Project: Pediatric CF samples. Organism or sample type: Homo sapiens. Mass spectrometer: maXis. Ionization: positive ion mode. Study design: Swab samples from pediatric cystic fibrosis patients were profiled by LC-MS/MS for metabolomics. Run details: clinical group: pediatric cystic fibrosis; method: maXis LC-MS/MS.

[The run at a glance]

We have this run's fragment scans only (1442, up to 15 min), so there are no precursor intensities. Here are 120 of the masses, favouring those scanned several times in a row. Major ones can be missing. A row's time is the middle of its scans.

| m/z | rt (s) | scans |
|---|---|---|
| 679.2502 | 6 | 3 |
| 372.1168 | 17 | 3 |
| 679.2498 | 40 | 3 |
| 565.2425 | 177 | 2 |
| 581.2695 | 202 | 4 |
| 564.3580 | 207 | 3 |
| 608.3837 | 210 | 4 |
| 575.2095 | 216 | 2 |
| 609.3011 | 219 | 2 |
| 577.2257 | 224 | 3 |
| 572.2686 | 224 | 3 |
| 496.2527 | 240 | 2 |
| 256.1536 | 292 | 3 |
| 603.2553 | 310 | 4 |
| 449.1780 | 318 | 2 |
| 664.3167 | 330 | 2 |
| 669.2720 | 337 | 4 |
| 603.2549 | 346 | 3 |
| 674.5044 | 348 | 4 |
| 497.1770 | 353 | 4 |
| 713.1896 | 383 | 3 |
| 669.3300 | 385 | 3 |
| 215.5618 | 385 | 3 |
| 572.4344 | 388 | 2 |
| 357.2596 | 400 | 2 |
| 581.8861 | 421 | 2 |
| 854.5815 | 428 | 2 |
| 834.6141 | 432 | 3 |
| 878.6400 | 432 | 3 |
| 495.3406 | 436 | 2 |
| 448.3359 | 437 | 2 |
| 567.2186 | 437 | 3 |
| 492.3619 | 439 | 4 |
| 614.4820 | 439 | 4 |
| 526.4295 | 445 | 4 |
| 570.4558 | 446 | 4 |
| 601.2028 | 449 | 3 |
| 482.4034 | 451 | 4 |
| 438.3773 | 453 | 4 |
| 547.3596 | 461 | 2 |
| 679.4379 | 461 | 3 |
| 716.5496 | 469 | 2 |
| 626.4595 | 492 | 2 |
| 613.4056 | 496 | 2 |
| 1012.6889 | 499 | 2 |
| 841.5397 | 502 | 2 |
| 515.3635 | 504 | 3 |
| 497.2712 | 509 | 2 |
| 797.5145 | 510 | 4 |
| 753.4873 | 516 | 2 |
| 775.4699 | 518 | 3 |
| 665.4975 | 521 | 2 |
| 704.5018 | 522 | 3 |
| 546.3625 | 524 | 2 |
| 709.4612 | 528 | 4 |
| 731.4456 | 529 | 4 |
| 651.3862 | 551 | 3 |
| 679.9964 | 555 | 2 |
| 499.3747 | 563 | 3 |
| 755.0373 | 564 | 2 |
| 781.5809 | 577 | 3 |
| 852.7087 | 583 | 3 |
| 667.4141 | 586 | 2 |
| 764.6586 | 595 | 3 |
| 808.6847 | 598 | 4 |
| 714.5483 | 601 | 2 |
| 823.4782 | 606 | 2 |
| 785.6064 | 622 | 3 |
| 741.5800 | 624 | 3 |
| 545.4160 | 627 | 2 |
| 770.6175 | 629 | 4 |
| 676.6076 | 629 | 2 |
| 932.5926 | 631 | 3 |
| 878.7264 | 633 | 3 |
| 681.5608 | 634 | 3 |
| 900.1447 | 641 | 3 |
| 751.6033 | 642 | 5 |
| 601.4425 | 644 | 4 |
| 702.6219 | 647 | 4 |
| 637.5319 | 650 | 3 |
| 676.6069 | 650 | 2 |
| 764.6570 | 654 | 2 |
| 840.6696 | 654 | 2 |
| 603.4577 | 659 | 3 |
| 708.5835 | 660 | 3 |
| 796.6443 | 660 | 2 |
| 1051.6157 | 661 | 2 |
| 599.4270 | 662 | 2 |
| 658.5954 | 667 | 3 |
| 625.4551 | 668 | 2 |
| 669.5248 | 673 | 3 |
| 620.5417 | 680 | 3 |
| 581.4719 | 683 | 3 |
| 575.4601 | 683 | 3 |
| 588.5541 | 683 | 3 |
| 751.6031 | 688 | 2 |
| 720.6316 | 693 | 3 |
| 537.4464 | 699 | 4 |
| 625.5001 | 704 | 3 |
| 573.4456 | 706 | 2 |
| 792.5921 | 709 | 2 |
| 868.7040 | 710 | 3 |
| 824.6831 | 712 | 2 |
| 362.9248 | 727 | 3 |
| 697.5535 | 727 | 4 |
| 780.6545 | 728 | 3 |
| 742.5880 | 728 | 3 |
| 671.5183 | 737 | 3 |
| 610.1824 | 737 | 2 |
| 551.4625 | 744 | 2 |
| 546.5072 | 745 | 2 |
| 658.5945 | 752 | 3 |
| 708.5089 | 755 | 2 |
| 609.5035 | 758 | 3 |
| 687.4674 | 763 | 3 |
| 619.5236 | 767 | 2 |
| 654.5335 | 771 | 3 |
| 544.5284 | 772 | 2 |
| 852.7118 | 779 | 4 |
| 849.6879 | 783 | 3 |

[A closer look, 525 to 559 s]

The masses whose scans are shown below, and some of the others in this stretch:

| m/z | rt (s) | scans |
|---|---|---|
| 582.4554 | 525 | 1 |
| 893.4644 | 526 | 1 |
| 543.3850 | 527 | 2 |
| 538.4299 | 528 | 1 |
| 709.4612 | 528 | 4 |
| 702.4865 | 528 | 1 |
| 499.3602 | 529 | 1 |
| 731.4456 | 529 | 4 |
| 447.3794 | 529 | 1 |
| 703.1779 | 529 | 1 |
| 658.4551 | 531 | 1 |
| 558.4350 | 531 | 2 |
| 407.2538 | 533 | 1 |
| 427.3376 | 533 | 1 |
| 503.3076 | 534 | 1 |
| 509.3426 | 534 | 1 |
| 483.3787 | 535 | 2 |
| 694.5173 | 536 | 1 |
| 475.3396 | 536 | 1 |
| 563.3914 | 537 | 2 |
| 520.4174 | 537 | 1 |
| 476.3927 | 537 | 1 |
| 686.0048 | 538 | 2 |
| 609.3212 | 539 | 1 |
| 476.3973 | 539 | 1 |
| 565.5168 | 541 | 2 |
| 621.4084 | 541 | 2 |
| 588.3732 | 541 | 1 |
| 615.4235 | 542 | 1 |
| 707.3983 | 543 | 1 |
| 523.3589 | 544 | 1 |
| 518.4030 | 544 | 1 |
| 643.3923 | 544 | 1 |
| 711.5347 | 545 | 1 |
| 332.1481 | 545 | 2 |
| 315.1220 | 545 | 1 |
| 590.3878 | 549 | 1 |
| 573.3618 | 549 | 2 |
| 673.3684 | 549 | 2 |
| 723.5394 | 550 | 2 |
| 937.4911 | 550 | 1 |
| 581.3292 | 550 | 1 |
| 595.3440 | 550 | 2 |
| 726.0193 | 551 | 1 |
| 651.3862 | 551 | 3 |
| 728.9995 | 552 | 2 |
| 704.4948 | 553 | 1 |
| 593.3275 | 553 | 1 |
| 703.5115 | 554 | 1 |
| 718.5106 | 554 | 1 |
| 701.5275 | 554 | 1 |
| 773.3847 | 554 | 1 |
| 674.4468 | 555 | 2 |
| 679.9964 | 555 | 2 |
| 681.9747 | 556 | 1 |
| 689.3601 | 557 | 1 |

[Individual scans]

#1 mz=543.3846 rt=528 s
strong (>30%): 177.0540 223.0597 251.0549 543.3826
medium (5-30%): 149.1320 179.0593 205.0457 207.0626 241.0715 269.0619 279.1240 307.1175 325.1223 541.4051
Composition C28H56NaO8+; not identified further. This ion alone may not settle the call.

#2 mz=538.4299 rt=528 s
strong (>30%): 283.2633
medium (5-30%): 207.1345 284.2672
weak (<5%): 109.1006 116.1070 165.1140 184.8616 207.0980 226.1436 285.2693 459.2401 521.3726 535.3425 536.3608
[M+NH4]+ of C28H56O8; a weak lead is CCCCCCCCCCCCCCCC(=O)OCCOCCOCCOCCOCCOCCO or something close to it. (p = 0.67) Class: Fatty Acyls. A better scan would help confirm this.

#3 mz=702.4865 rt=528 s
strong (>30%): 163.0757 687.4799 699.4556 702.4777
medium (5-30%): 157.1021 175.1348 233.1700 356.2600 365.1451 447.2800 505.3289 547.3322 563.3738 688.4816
Unknown.

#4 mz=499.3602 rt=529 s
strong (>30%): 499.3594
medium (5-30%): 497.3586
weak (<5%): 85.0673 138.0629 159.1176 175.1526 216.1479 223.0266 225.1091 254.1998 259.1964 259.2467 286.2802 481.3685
Ion formula probably C26H52NaO7+. This ion alone may not settle the call.

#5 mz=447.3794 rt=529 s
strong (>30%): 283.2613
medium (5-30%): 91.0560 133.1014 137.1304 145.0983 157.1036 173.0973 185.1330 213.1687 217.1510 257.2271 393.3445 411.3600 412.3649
Neutral losses: 2 H2O to 411.3600. Composition C29H51O3+; not identified further. A better scan would help confirm this.

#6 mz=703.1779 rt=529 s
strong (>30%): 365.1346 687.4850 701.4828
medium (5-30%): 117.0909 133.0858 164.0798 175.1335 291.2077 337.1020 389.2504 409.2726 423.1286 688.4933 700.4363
Low-mass fragments fit 133.0858 C6H13O3+, 117.0909 C6H13O2+.

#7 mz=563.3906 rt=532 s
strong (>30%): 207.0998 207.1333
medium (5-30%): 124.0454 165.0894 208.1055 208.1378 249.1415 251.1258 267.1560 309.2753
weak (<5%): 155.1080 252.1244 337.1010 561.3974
Ion formula probably C31H56NaO7+. This ion alone may not settle the call. Some main peaks are unassigned, so the spectrum may be mixed.

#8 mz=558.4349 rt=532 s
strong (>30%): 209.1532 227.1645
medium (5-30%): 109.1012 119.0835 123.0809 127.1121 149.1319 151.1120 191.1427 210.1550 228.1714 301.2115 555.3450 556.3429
Ion formula probably C31H60NO7+. (p = 0.64)

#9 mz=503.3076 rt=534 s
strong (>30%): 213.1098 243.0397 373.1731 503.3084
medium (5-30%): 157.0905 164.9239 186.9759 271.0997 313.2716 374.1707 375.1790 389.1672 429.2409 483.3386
No annotation.

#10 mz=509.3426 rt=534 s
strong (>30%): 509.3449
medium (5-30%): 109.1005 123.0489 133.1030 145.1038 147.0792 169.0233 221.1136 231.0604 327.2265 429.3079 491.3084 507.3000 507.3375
Ion formula probably C27H50NaO7+. This ion alone may not settle the call.

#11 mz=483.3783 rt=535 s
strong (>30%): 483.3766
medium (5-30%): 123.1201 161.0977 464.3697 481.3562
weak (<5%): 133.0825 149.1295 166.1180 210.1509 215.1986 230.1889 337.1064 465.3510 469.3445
Ion formula probably C30H52NaO3+. A better scan would help confirm this.

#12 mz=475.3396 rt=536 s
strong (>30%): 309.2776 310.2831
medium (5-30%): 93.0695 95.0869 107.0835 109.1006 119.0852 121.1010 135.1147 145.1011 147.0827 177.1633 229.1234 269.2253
Fragment formulas: 309.2776 C20H37O2+, 109.1006 C8H13+. Ion formula probably C29H47O5+. (p = 0.80)

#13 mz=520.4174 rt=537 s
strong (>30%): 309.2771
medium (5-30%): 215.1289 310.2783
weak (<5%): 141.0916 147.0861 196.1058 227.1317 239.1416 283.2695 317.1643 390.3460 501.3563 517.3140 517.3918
Ion formula probably C28H58NO7+. A better scan would help confirm this. Some main peaks are unassigned, so the spectrum may be mixed.

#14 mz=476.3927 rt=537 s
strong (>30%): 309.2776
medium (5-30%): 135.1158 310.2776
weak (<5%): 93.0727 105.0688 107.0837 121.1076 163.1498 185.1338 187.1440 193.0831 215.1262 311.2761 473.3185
Likely formula C26H50O6 ([M+NH4]+, ion C26H54NO6+). Some main peaks are unassigned, so the spectrum may be mixed.

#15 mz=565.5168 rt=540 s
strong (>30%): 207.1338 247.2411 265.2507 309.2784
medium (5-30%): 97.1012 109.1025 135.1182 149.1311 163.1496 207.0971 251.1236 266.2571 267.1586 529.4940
Neutral losses: 2 H2O to 529.4940. Assigned ions: 529.4940 C36H65O2+, 309.2784 C20H37O2+, 265.2507 C18H33O+, 247.2411 C18H31+, 149.1311 C11H17+, 97.1012 C7H13+. Composition C36H69O4+; not identified further.

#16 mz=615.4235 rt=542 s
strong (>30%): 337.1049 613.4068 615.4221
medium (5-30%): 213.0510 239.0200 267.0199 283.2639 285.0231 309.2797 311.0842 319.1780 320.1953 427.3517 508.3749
No confident match or formula.

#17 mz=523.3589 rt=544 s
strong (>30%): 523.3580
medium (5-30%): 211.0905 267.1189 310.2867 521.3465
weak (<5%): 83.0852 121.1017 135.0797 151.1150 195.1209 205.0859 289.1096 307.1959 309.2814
Ion formula probably C28H52NaO7+. A better scan would help confirm this.

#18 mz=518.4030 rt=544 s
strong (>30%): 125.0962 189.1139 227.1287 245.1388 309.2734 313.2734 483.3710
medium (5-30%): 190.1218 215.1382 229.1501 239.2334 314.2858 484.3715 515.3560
Ion formula probably C28H56NO7+. A better scan would help confirm this. (p = 0.87)

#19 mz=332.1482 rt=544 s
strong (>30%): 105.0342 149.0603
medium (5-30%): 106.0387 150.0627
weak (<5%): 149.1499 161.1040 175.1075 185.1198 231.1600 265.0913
Composition C18H22NO5+; not identified further. A better scan would help confirm this.

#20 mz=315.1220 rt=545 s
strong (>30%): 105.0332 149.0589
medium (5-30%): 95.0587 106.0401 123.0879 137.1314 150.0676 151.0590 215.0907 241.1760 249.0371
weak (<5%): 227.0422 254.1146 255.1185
Assigned product ions: 215.0907 C10H15O5+, 151.0590 C5H11O5+, 149.0589 C9H9O2+, 105.0332 C7H5O+. Tentatively Diethylene glycol dibenzoate, O=C(OCCOCCOC(=O)c1ccccc1)c1ccccc1 (C18H18O5, [M+H]+). (p = 0.65).
Ranked candidates for C18H18O5 [M+H]+: Diethylene glycol dibenzoate, O=C(OCCOCCOC(=O)c1ccccc1)c1ccccc1: 0.65; not listed: 0.35

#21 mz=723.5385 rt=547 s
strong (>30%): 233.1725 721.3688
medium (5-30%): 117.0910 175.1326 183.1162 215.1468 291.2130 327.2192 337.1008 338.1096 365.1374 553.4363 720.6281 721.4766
Ion formula probably C42H75O9+. This ion alone may not settle the call.

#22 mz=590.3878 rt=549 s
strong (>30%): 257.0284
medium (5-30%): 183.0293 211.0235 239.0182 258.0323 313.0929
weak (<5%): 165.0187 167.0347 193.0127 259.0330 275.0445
Ion formula probably C30H56NO10+. (p = 0.69)

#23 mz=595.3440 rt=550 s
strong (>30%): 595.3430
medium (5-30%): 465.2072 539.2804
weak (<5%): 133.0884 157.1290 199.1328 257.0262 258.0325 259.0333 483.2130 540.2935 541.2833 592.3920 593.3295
Neutral losses: C4H8 to 539.2804.

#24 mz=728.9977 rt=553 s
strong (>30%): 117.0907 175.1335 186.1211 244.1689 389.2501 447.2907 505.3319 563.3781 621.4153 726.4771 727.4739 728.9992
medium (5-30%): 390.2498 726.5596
Low-mass fragments fit 117.0907 C6H13O2+.

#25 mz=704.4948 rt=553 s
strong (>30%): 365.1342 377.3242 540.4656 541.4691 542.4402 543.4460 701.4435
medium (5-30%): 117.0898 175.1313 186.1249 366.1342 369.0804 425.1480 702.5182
Neutral losses: C6H10O5 to 542.4402.

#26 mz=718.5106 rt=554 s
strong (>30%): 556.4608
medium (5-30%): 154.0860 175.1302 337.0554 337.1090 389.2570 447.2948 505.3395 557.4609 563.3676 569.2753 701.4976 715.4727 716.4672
Neutral losses: C6H10O5 to 556.4608. Low-mass fragments fit 154.0860 C8H12NO2+.

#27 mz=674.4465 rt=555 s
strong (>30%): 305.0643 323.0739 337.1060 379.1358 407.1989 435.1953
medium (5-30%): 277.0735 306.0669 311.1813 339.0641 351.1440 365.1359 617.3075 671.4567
Unknown.

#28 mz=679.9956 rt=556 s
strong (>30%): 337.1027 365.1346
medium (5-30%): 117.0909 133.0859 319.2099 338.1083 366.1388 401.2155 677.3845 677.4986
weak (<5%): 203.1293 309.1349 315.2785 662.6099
Low-mass fragments fit 133.0859 C6H13O3+, 117.0909 C6H13O2+.

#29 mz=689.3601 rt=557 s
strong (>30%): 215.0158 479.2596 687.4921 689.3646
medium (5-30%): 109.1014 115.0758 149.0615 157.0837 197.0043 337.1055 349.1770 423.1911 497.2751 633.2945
Low-mass fragments fit 115.0758 C6H11O2+, 109.1014 C8H13+.

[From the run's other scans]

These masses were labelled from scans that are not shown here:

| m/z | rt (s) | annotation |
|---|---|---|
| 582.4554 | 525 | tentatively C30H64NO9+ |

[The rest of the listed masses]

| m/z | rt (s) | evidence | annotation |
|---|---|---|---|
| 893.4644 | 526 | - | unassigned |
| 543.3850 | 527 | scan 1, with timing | probably [M+Na]+ of the molecule that gives 538.4299 (tentatively CCCCCCCCCCCCCCCC(=O)OCCOCCOCCOCCOCCOCCO or an isomer), usually a lab contaminant |
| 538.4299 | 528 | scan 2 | tentatively CCCCCCCCCCCCCCCC(=O)OCCOCCOCCOCCOCCOCCO or an isomer, C28H56O8 [M+NH4]+, usually a lab contaminant |
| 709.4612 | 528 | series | likely a PEG-type polymer or detergent, in a series 44.026 Da apart in neutral mass |
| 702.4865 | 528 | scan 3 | unassigned |
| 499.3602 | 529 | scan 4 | tentatively C26H52NaO7+ |
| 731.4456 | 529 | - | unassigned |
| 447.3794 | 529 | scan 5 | probably C29H51O3+ |
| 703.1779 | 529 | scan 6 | unassigned |
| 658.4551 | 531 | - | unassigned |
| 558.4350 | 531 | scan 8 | tentatively C31H60NO7+ |
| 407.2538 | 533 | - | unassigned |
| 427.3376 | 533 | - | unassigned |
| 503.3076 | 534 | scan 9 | unassigned |
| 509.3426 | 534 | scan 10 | tentatively C27H50NaO7+ |
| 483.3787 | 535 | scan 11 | tentatively C30H52NaO3+ |
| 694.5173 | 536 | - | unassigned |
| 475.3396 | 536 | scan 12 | tentatively C29H47O5+ |
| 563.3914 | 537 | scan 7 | tentatively C31H56NaO7+ (the spectrum may be mixed) |
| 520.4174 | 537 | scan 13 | tentatively C28H58NO7+ (the spectrum may be mixed) |
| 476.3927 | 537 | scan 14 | probably C26H50O6 [M+NH4]+ (the spectrum may be mixed) |
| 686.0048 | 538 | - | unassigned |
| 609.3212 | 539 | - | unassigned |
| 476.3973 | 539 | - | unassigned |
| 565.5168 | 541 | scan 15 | probably C36H69O4+ |
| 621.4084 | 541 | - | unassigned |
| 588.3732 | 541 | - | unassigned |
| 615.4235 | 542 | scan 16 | unassigned |
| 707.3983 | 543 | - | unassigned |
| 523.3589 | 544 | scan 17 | tentatively C28H52NaO7+ |
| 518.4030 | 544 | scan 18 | tentatively C28H56NO7+ |
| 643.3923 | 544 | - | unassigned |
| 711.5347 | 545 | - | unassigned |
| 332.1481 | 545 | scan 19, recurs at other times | probably C18H22NO5+ (perhaps background, or a peak's tail) |
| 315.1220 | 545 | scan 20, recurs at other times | tentatively Diethylene glycol dibenzoate, C18H18O5 [M+H]+, usually a lab contaminant (perhaps background, or a peak's tail) |
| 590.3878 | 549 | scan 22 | tentatively C30H56NO10+ |
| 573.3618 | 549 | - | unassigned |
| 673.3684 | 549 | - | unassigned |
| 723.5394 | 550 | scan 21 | tentatively C42H75O9+ |
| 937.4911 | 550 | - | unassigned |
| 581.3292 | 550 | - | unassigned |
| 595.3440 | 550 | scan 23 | unassigned |
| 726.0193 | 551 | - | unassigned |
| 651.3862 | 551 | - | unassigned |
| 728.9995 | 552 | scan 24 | unassigned |
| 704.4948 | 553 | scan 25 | unassigned |
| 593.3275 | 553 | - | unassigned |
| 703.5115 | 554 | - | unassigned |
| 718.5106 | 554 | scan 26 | unassigned |
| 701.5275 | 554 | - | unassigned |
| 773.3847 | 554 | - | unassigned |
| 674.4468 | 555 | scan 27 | unassigned |
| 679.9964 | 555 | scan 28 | unassigned |
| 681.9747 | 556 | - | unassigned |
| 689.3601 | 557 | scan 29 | unassigned |

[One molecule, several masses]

- At 528 s, 2 masses probably come from one molecule, tentatively CCCCCCCCCCCCCCCC(=O)OCCOCCOCCOCCOCCOCCO or an isomer (C28H56O8), usually a lab contaminant: 538.4299 [M+NH4]+ and 543.3850 [M+Na]+.